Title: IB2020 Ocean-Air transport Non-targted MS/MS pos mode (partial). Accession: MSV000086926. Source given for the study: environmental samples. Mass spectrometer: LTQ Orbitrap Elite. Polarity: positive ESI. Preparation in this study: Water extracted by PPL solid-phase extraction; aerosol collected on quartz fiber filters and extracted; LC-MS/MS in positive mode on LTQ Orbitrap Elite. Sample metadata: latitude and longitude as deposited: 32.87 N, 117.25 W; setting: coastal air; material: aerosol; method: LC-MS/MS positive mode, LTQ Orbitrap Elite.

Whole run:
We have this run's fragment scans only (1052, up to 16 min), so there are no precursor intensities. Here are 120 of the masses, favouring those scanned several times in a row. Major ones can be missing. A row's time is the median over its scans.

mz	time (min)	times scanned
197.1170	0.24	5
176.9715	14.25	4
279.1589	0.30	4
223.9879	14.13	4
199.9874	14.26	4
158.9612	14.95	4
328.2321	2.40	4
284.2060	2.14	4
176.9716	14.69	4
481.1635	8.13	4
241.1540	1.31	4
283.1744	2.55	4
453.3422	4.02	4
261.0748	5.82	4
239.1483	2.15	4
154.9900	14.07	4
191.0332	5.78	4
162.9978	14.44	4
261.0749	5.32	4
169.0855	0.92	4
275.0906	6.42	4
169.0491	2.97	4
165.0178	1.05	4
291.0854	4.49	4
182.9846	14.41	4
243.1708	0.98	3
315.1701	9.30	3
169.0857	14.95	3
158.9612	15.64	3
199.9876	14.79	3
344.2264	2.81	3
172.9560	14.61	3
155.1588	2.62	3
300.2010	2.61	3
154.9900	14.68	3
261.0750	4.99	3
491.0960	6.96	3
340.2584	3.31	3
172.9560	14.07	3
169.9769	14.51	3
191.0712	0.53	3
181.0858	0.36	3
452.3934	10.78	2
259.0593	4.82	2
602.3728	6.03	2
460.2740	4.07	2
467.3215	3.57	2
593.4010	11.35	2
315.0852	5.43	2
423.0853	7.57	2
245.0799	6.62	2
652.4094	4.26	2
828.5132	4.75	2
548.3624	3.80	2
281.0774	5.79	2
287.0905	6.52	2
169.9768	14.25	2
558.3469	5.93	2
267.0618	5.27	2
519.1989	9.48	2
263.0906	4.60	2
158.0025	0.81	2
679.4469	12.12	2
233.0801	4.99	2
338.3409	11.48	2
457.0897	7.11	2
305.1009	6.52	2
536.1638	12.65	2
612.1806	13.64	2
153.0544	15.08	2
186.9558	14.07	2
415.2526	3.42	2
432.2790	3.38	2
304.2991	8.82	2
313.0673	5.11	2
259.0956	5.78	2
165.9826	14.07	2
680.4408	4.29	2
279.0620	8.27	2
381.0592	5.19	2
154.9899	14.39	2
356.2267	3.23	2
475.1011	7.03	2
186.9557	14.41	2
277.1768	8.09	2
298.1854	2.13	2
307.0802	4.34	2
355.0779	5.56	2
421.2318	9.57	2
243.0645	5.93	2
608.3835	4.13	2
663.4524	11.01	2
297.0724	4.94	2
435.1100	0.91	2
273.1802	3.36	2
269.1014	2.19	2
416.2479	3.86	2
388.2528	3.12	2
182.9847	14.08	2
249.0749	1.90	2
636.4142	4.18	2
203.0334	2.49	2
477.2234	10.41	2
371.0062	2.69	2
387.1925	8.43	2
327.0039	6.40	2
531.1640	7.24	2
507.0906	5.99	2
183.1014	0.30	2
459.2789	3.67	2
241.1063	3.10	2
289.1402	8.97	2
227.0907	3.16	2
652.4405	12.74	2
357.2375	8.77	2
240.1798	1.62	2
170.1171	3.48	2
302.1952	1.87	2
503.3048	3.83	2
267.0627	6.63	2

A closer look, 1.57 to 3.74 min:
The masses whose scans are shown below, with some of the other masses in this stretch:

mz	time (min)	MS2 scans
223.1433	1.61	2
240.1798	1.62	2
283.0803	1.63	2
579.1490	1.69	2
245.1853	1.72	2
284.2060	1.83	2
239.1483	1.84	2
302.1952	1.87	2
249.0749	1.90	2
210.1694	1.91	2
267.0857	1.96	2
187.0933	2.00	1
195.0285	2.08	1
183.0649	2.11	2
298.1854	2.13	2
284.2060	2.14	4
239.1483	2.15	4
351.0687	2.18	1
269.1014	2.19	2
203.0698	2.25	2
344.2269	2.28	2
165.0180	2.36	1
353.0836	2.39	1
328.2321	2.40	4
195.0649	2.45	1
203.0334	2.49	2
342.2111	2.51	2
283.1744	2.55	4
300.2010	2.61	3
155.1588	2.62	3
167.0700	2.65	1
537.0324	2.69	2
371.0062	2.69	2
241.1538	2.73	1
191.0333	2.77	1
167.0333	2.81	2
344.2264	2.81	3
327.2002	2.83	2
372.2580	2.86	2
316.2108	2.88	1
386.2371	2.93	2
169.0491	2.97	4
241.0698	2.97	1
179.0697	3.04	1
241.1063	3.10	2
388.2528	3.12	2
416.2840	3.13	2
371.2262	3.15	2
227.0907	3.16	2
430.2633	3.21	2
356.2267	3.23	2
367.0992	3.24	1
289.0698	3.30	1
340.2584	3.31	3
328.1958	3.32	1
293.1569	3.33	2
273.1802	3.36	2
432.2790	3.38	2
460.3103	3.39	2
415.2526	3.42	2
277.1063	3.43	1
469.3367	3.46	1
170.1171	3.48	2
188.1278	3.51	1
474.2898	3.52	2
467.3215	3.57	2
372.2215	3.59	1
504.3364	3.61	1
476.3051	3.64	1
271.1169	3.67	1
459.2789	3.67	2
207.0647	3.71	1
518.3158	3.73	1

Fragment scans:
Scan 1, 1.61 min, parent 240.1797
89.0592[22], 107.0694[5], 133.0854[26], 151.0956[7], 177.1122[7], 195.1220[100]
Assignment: [M+NH4]+ of C10H22O5, probably 3,6,9,12-Tetraoxatetradecan-1-ol, CCOCCOCCOCCOCCO.
Peak formulas, by exact mass: 195.1220: C8H19O5+; 177.1122: C8H17O4+; 151.0956: C6H15O4+ (*OCCOCCOCCO); 107.0694: C4H11O3+ (*OCCOCCO); 89.0592: C4H9O2+
Candidates for C10H22O5 [M+NH4]+, with the chance of each: 3,6,9,12-Tetraoxatetradecan-1-ol, CCOCCOCCOCCOCCO: 72%; other: 28%

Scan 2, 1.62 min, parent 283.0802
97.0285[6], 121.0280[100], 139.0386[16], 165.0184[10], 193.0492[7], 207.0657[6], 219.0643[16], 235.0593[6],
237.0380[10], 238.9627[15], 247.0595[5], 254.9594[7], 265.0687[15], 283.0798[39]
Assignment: Ion formula C13H15O7+; adduct and structure open.
Peak formulas, by exact mass: 283.0798: C13H15O7+ (precursor); 265.0687: C13H13O6+; 247.0595: C13H11O5+; 237.0380: C11H9O6+; 235.0593: C12H11O5+; 219.0643: C12H11O4+; 193.0492: C10H9O4+; 165.0184: C8H5O4+; 139.0386: C7H7O3+; 121.0280: C7H5O2+; 97.0285: C5H5O2+

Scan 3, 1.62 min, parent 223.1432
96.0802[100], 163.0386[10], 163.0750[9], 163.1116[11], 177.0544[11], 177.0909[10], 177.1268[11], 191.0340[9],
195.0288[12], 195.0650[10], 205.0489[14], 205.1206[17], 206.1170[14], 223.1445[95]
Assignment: Best ion formula, uncertain: C12H19N2O2+.
Peak formulas, by exact mass: 223.1445: C12H19N2O2+ (precursor); 206.1170: C12H16NO2+; 177.0909: C11H13O2+; 163.1116: C11H15O+; 163.0750: C10H11O2+; 96.0802: C6H10N+

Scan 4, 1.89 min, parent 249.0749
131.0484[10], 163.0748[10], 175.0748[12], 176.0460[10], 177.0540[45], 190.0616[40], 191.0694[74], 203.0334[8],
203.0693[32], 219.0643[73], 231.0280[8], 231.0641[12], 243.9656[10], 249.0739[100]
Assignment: Ion formula C13H13O5+; adduct and structure open.
Peak formulas, by exact mass: 249.0739: C13H13O5+ (precursor); 231.0641: C13H11O4+; 219.0643: C12H11O4+; 203.0693: C12H11O3+; 203.0334: C11H7O4+; 191.0694: C11H11O3+; 190.0616: C11H10O3+•; 177.0540: C10H9O3+; 176.0460: C10H8O3+•; 175.0748: C11H11O2+; 163.0748: C10H11O2+; 131.0484: C9H7O+

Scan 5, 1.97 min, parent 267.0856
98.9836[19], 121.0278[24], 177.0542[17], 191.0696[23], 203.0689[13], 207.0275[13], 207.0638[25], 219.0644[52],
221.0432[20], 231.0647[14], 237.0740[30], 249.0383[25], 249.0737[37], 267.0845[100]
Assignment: Ion formula C13H15O6+; adduct and structure open.
Peak formulas, by exact mass: 267.0845: C13H15O6+ (precursor); 237.0740: C12H13O5+; 231.0647: C13H11O4+; 221.0432: C11H9O5+; 219.0644: C12H11O4+; 207.0638: C11H11O4+; 207.0275: C10H7O5+; 203.0689: C12H11O3+; 191.0696: C11H11O3+; 177.0542: C10H9O3+; 121.0278: C7H5O2+

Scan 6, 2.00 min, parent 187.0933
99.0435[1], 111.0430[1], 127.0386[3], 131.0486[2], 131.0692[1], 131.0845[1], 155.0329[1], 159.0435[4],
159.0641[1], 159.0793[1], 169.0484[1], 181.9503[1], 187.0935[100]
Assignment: Best ion formula, uncertain: C7H16NaO4+. Another ion of the same compound would help confirm this.

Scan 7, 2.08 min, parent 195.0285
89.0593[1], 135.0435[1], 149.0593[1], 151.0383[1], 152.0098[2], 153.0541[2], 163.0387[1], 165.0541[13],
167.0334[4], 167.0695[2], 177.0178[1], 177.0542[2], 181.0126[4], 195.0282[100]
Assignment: Best ion formula, uncertain: C9H7O5+.

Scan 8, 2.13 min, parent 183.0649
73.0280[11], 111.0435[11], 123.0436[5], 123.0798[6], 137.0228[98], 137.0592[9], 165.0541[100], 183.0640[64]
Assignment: C9H11O4+; most likely C9H10O4 as [M+H]+. No structure assigned.
Peak formulas, by exact mass: 183.0640: C9H11O4+ (precursor); 165.0541: C9H9O3+; 137.0592: C8H9O2+; 137.0228: C7H5O3+; 123.0436: C7H7O2+; 111.0435: C6H7O2+; 73.0280: C3H5O2+

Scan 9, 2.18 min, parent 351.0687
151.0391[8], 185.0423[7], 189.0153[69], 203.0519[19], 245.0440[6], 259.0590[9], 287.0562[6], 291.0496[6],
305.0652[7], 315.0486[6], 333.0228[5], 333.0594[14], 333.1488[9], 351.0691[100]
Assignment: Precursor loses C6H10O5 to 189.0153. Ranked ion formulas (unconfirmed): C15H12N4NaO5+ 0.08.

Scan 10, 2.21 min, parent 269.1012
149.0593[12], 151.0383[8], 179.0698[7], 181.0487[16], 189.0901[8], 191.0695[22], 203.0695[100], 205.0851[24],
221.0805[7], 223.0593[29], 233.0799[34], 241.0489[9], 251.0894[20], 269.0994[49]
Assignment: Best ion formula, uncertain: C13H17O6+.
Peak formulas, by exact mass: 269.0994: C13H17O6+ (precursor); 251.0894: C13H15O5+; 233.0799: C13H13O4+; 223.0593: C11H11O5+; 221.0805: C12H13O4+; 205.0851: C12H13O3+; 203.0695: C12H11O3+; 191.0695: C11H11O3+; 189.0901: C12H13O2+; 181.0487: C9H9O4+; 179.0698: C10H11O3+; 151.0383: C8H7O3+; 149.0593: C9H9O2+

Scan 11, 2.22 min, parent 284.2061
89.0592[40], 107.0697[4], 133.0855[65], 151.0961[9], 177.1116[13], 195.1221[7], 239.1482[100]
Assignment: [M+NH4]+ of C12H26O6; best candidate, uncertain: 3,6,9,12,15-Pentaoxaheptadecan-1-ol, CCOCCOCCOCCOCCOCCO. Likely class: Organooxygen compounds.
Peak formulas, by exact mass: 239.1482: C10H23O6+; 195.1221: C8H19O5+; 151.0961: C6H15O4+; 133.0855: C6H13O3+; 107.0697: C4H11O3+; 89.0592: C4H9O2+
Candidates for C12H26O6 [M+NH4]+, with the chance of each: 3,6,9,12,15-Pentaoxaheptadecan-1-ol, CCOCCOCCOCCOCCOCCO: 55%; other: 45%

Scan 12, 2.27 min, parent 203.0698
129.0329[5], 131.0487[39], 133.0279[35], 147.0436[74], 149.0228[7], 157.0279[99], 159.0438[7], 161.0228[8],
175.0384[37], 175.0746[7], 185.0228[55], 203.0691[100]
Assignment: Ion formula C12H11O3+; adduct and structure open.
Peak formulas, by exact mass: 203.0691: C12H11O3+ (precursor); 175.0746: C11H11O2+; 175.0384: C10H7O3+; 161.0228: C9H5O3+; 159.0438: C10H7O2+; 149.0228: C8H5O3+; 147.0436: C9H7O2+; 133.0279: C8H5O2+; 131.0487: C9H7O+; 129.0329: C9H5O+

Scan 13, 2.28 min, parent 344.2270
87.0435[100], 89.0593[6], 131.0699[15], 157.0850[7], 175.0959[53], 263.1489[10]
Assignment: [M+NH4]+ of C14H30O8; best candidate, uncertain: heptaethylene glycol, OCCOCCOCCOCCOCCOCCOCCO.
Peak formulas, by exact mass: 263.1489: C12H23O6+; 175.0959: C8H15O4+; 157.0850: C8H13O3+; 131.0699: C6H11O3+; 89.0593: C4H9O2+; 87.0435: C4H7O2+
Candidates for C14H30O8 [M+NH4]+, with the chance of each: heptaethylene glycol, OCCOCCOCCOCCOCCOCCOCCO: 66%; other: 34%

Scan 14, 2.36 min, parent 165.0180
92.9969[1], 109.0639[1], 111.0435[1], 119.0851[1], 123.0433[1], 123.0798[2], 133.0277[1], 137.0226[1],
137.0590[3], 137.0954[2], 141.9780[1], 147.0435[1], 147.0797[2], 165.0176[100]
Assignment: Precursor loses CO to 137.0226.

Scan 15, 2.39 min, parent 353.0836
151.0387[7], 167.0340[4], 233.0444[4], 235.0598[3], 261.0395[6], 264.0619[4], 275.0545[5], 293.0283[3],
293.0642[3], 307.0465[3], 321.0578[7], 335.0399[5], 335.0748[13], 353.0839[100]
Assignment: Precursor loses CH4O to 321.0578. Ranked ion formulas (unconfirmed): C10H18N4O8P+ 0.09.

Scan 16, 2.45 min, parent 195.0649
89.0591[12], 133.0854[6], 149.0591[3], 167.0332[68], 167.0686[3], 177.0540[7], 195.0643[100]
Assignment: Ion formula C10H11O4+; adduct and structure open.
Peak formulas, by exact mass: 195.0643: C10H11O4+ (precursor); 177.0540: C10H9O3+; 167.0686: C9H11O3+; 167.0332: C8H7O4+; 149.0591: C9H9O2+

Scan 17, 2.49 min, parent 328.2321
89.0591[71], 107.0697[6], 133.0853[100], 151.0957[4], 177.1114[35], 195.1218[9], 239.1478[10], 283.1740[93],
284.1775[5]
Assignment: C14H34NO7+; most likely C14H30O7 as [M+NH4]+. No structure assigned.
Peak formulas, by exact mass: 283.1740: C12H27O7+; 239.1478: C10H23O6+; 195.1218: C8H19O5+; 177.1114: C8H17O4+; 151.0957: C6H15O4+; 133.0853: C6H13O3+; 107.0697: C4H11O3+; 89.0591: C4H9O2+
Candidates for C14H30O7 [M+NH4]+, with the chance of each: CCOCCOCCOCCOCCOCCOCCO: 61%; other: 39%

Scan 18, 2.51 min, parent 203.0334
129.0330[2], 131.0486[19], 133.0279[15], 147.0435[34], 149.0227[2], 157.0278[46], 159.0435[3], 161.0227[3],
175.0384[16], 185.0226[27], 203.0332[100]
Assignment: C11H7O4+; most likely C11H6O4 as [M+H]+. No structure assigned.
Peak formulas, by exact mass: 203.0332: C11H7O4+ (precursor); 175.0384: C10H7O3+; 161.0227: C9H5O3+; 159.0435: C10H7O2+; 149.0227: C8H5O3+; 147.0435: C9H7O2+; 133.0279: C8H5O2+; 131.0486: C9H7O+; 129.0330: C9H5O+
Candidates, with the chance of each: Xanthotoxol, O=c1ccc2cc3ccoc3c(O)c2o1 as [M+H]+: 12%; 9aH-furo[3,2-g]isochromene-2,9-dione, O=C1C=C2C=C3C=COC=C3C(=O)C2O1 as [M+H]+: 9%; 2-(3-carboxyprop-2-enoyl)benzoic acid, O=C(O)C=CC(=O)c1ccccc1C(=O)O as [M+H-H2O]+: 5%; 3aH-furo[2,3-c]chromene-2,4-dione, O=C1C=C2c3ccccc3OC(=O)C2O1 as [M+H]+: 3%; O=C1C=CC2(O1)OC(=O)c1ccccc12 as [M+H]+ (in silico): 3%; other: 68%

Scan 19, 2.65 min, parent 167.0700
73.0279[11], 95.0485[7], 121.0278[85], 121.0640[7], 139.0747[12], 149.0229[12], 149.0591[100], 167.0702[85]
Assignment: [M+H]+ of C9H10O3, probably 3-hydroxy-1-(4-hydroxyphenyl)propan-1-one, O=C(CCO)c1ccc(O)cc1.
Peak formulas, by exact mass: 167.0702: C9H11O3+ (precursor); 149.0591: C9H9O2+; 139.0747: C8H11O2+; 121.0640: C8H9O+; 121.0278: C7H5O2+; 95.0485: C6H7O+ (*c1ccc(O)cc1); 73.0279: C3H5O2+
Candidates for C9H10O3 [M+H]+, with the chance of each: 3-hydroxy-1-(4-hydroxyphenyl)propan-1-one, O=C(CCO)c1ccc(O)cc1: 79%; 1-(furan-2-yl)-5-hydroxypent-1-en-3-one, O=C(C=Cc1ccco1)CCO: 7%; other: 14%

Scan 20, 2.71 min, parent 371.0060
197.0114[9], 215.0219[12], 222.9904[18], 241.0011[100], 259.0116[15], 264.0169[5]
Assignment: Reads as metal adduct ion.

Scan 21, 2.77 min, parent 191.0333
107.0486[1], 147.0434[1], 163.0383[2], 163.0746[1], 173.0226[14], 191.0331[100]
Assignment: C10H7O4+; most likely C10H6O4 as [M+H]+. No structure assigned.
Peak formulas, by exact mass: 191.0331: C10H7O4+ (precursor); 163.0383: C9H7O3+; 147.0434: C9H7O2+; 107.0486: C7H7O+
Candidates for C10H6O4 [M+H]+, with the chance of each: Coumarin-3-carboxylic acid, O=C(O)c1cc2ccccc2oc1=O: 43%; other: 57%

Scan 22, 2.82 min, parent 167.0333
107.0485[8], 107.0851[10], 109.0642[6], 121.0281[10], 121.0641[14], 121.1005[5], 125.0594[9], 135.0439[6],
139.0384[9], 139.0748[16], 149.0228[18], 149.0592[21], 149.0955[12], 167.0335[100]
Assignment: C8H7O4+; most likely C8H6O4 as [M+H]+. No structure assigned.

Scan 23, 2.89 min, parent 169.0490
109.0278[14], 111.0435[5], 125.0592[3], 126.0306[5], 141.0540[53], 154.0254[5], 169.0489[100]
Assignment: C8H9O4+; most likely C8H8O4 as [M+H]+. No structure assigned.
Peak formulas, by exact mass: 169.0489: C8H9O4+ (precursor); 141.0540: C7H9O3+; 125.0592: C7H9O2+; 111.0435: C6H7O2+; 109.0278: C6H5O2+

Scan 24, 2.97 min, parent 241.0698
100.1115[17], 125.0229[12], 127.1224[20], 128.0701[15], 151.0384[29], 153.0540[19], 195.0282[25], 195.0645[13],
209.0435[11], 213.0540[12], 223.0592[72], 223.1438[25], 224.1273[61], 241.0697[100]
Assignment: Best ion formula, uncertain: C11H13O6+.
Peak formulas, by exact mass: 241.0697: C11H13O6+ (precursor); 223.0592: C11H11O5+; 209.0435: C10H9O5+; 195.0645: C10H11O4+; 195.0282: C9H7O5+; 153.0540: C8H9O3+; 151.0384: C8H7O3+; 125.0229: C6H5O3+

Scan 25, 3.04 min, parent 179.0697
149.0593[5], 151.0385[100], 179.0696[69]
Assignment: Ion formula C10H11O3+; adduct and structure open.
Peak formulas, by exact mass: 179.0696: C10H11O3+ (precursor); 151.0385: C8H7O3+; 149.0593: C9H9O2+

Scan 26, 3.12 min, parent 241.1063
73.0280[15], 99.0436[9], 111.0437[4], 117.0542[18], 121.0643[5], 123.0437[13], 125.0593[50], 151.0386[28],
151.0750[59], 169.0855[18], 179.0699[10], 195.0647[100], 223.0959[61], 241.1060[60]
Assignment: C12H17O5+; most likely C12H16O5 as [M+H]+. No structure assigned.
Peak formulas, by exact mass: 241.1060: C12H17O5+ (precursor); 223.0959: C12H15O4+; 195.0647: C10H11O4+; 179.0699: C10H11O3+; 169.0855: C9H13O3+; 151.0750: C9H11O2+; 151.0386: C8H7O3+; 125.0593: C7H9O2+; 123.0437: C7H7O2+; 121.0643: C8H9O+; 117.0542: C5H9O3+; 111.0437: C6H7O2+; 99.0436: C5H7O2+; 73.0280: C3H5O2+

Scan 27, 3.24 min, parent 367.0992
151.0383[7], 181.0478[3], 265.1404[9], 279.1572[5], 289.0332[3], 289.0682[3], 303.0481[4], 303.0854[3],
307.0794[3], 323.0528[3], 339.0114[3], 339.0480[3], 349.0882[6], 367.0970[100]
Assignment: Best ion formula, uncertain: C15H20NaO9+.
Peak formulas, by exact mass: 367.0970: C15H20NaO9+ (precursor); 349.0882: C15H18NaO8+; 307.0794: C15H15O7+; 151.0383: C8H7O3+

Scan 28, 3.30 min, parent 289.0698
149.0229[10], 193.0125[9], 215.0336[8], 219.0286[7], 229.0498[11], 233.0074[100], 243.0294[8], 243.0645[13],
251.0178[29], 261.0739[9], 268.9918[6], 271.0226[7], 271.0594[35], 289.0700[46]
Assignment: Ion formula C15H13O6+; adduct and structure open.
Peak formulas, by exact mass: 289.0700: C15H13O6+ (precursor); 271.0594: C15H11O5+; 261.0739: C14H13O5+; 243.0645: C14H11O4+; 219.0286: C11H7O5+; 215.0336: C12H7O4+; 193.0125: C9H5O5+; 149.0229: C8H5O3+

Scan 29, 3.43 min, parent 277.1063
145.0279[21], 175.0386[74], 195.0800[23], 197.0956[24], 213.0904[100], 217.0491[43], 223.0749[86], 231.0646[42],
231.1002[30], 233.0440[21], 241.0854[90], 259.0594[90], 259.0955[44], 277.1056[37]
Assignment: Precursor loses H2O to 259.0955, 2 H2O to 241.0854, 3 H2O to 223.0749, CH2O2 + H2O to 213.0904.

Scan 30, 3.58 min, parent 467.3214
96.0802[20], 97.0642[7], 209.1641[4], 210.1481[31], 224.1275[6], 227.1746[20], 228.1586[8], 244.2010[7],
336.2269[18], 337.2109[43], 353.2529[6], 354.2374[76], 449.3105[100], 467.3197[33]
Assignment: C24H43N4O5+; most likely C24H42N4O5 as [M+H]+. No structure assigned.
Peak formulas, by exact mass: 467.3197: C24H43N4O5+ (precursor); 449.3105: C24H41N4O4+; 354.2374: C18H32N3O4+; 353.2529: C18H33N4O3+; 337.2109: C18H29N2O4+; 336.2269: C18H30N3O3+; 244.2010: C12H26N3O2+; 228.1586: C12H22NO3+; 227.1746: C12H23N2O2+; 224.1275: C12H18NO3+; 210.1481: C12H20NO2+; 209.1641: C12H21N2O+; 97.0642: C6H9O+; 96.0802: C6H10N+

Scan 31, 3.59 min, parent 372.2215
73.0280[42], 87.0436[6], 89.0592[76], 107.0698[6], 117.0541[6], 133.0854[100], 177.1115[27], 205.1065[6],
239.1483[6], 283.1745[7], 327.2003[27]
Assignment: C15H34NO9+; most likely C15H30O9 as [M+NH4]+. No structure assigned.
Peak formulas, by exact mass: 327.2003: C14H31O8+; 283.1745: C12H27O7+; 239.1483: C10H23O6+; 177.1115: C8H17O4+; 133.0854: C6H13O3+; 117.0541: C5H9O3+; 107.0698: C4H11O3+; 89.0592: C4H9O2+; 87.0436: C4H7O2+; 73.0280: C3H5O2+
Candidates for C15H30O9 [M+NH4]+, with the chance of each: O=COCCOCCOCCOCCOCCOCCOCCO (in silico): 22%; O=C(O)CCOCCOCCOCCOCCOCCOCCO: 5%; other: 73%

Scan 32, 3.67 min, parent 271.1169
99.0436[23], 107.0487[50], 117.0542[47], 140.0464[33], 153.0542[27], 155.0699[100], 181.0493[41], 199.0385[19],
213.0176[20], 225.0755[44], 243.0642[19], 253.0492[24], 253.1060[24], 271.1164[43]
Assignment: Best ion formula, uncertain: C13H19O6+.
Peak formulas, by exact mass: 271.1164: C13H19O6+ (precursor); 253.1060: C13H17O5+; 225.0755: C11H13O5+; 181.0493: C9H9O4+; 155.0699: C8H11O3+; 153.0542: C8H9O3+; 140.0464: C7H8O3+•; 117.0542: C5H9O3+; 107.0487: C7H7O+; 99.0436: C5H7O2+

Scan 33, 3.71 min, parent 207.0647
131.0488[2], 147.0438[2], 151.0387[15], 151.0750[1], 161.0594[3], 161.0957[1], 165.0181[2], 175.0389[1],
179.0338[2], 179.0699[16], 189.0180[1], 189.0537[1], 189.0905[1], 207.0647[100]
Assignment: Ion formula C11H11O4+; adduct and structure open.
Peak formulas, by exact mass: 207.0647: C11H11O4+ (precursor); 189.0537: C11H9O3+; 179.0699: C10H11O3+; 179.0338: C9H7O4+; 175.0389: C10H7O3+; 165.0181: C8H5O4+; 161.0594: C10H9O2+; 151.0750: C9H11O2+; 151.0387: C8H7O3+; 147.0438: C9H7O2+; 131.0488: C9H7O+

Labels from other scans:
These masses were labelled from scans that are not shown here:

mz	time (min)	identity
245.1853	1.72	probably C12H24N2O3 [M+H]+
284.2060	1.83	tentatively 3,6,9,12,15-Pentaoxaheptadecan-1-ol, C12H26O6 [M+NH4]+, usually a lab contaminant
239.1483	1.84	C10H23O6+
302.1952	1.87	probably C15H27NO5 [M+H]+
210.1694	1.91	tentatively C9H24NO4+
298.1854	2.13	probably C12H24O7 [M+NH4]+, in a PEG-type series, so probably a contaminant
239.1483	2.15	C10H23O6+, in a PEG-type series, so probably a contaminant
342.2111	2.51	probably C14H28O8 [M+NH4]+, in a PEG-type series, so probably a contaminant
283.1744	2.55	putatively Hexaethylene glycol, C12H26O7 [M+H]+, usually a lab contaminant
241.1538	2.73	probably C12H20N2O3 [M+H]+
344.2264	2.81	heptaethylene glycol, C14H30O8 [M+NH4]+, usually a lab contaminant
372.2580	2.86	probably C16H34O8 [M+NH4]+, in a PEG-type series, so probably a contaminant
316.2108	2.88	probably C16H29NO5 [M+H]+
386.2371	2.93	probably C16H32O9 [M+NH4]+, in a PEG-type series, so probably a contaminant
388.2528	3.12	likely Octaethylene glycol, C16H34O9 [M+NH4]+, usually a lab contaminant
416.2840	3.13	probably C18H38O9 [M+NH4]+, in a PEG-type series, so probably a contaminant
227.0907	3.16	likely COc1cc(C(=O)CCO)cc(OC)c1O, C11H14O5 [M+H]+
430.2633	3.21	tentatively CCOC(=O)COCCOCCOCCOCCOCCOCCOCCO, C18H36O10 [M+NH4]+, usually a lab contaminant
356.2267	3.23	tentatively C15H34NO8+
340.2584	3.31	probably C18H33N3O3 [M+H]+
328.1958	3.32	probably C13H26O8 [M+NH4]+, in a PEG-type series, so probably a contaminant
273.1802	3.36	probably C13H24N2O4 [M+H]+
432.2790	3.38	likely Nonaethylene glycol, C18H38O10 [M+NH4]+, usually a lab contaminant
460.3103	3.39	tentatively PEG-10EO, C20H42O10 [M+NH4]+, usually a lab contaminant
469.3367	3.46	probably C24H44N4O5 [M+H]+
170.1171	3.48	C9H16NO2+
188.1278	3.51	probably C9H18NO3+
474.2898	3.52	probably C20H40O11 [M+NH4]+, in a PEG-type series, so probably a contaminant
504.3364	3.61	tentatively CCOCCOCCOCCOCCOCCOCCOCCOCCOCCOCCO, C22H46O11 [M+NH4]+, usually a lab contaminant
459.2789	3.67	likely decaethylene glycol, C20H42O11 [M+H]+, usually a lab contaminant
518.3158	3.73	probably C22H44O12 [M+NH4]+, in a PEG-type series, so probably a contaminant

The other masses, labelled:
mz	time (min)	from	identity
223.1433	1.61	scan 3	tentatively C12H19N2O2+
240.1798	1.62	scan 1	likely 3,6,9,12-Tetraoxatetradecan-1-ol, C10H22O5 [M+NH4]+, usually a lab contaminant
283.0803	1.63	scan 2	C13H15O7+
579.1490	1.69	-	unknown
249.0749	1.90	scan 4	C13H13O5+
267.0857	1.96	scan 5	C13H15O6+
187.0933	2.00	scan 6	tentatively C7H16NaO4+
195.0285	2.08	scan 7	tentatively C9H7O5+
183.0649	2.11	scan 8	probably C9H10O4 [M+H]+
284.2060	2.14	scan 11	tentatively 3,6,9,12,15-Pentaoxaheptadecan-1-ol, C12H26O6 [M+NH4]+, usually a lab contaminant
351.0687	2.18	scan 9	unknown
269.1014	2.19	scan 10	tentatively C13H17O6+
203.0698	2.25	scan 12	C12H11O3+
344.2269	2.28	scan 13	tentatively heptaethylene glycol, C14H30O8 [M+NH4]+, usually a lab contaminant
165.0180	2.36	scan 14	unknown
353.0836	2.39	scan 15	unknown
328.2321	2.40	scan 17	probably C14H30O7 [M+NH4]+, in a PEG-type series, so probably a contaminant
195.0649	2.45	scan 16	C10H11O4+
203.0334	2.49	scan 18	probably C11H6O4 [M+H]+
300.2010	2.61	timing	probably [M+NH4]+ of the molecule that gives 283.1744 (putatively Hexaethylene glycol), usually a lab contaminant
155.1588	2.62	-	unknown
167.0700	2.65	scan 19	likely 3-hydroxy-1-(4-hydroxyphenyl)propan-1-one, C9H10O3 [M+H]+
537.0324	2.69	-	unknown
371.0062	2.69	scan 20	probably a metal adduct ion
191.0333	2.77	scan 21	probably C10H6O4 [M+H]+
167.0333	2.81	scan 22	probably C8H6O4 [M+H]+
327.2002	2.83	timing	probably [M+H]+ of the molecule that gives 344.2264 (heptaethylene glycol), usually a lab contaminant
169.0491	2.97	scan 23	probably C8H8O4 [M+H]+
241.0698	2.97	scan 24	tentatively C11H13O6+
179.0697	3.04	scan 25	C10H11O3+
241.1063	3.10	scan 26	probably C12H16O5 [M+H]+
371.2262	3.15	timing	probably [M+H]+ of the molecule that gives 388.2528 (likely Octaethylene glycol), usually a lab contaminant
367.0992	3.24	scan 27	tentatively C15H20NaO9+
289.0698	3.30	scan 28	C15H13O6+
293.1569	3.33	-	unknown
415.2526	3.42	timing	probably [M+H]+ of the molecule that gives 432.2790 (likely Nonaethylene glycol), usually a lab contaminant
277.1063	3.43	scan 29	unknown
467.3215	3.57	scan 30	probably C24H42N4O5 [M+H]+
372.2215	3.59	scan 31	probably C15H30O9 [M+NH4]+, in a PEG-type series, so probably a contaminant
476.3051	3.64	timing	probably [M+NH4]+ of the molecule that gives 459.2789 (likely decaethylene glycol), usually a lab contaminant
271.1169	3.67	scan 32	tentatively C13H19O6+
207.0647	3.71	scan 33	C11H11O4+

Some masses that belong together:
- At 2.55 min, 2 masses probably come from one molecule, putatively Hexaethylene glycol (C12H26O7), usually a lab contaminant: 283.1744 [M+H]+ and 300.2010 [M+NH4]+.
- At 2.81 min, 2 masses probably come from one molecule, heptaethylene glycol (C14H30O8), usually a lab contaminant: 344.2264 [M+NH4]+ and 327.2002 [M+H]+.
- At 3.12 min, 2 masses probably come from one molecule, likely Octaethylene glycol (C16H34O9), usually a lab contaminant: 388.2528 [M+NH4]+ and 371.2262 [M+H]+.
- At 3.38 min, 2 masses probably come from one molecule, likely Nonaethylene glycol (C18H38O10), usually a lab contaminant: 432.2790 [M+NH4]+ and 415.2526 [M+H]+.
- At 3.67 min, 2 masses probably come from one molecule, likely decaethylene glycol (C20H42O11), usually a lab contaminant: 459.2789 [M+H]+ and 476.3051 [M+NH4]+.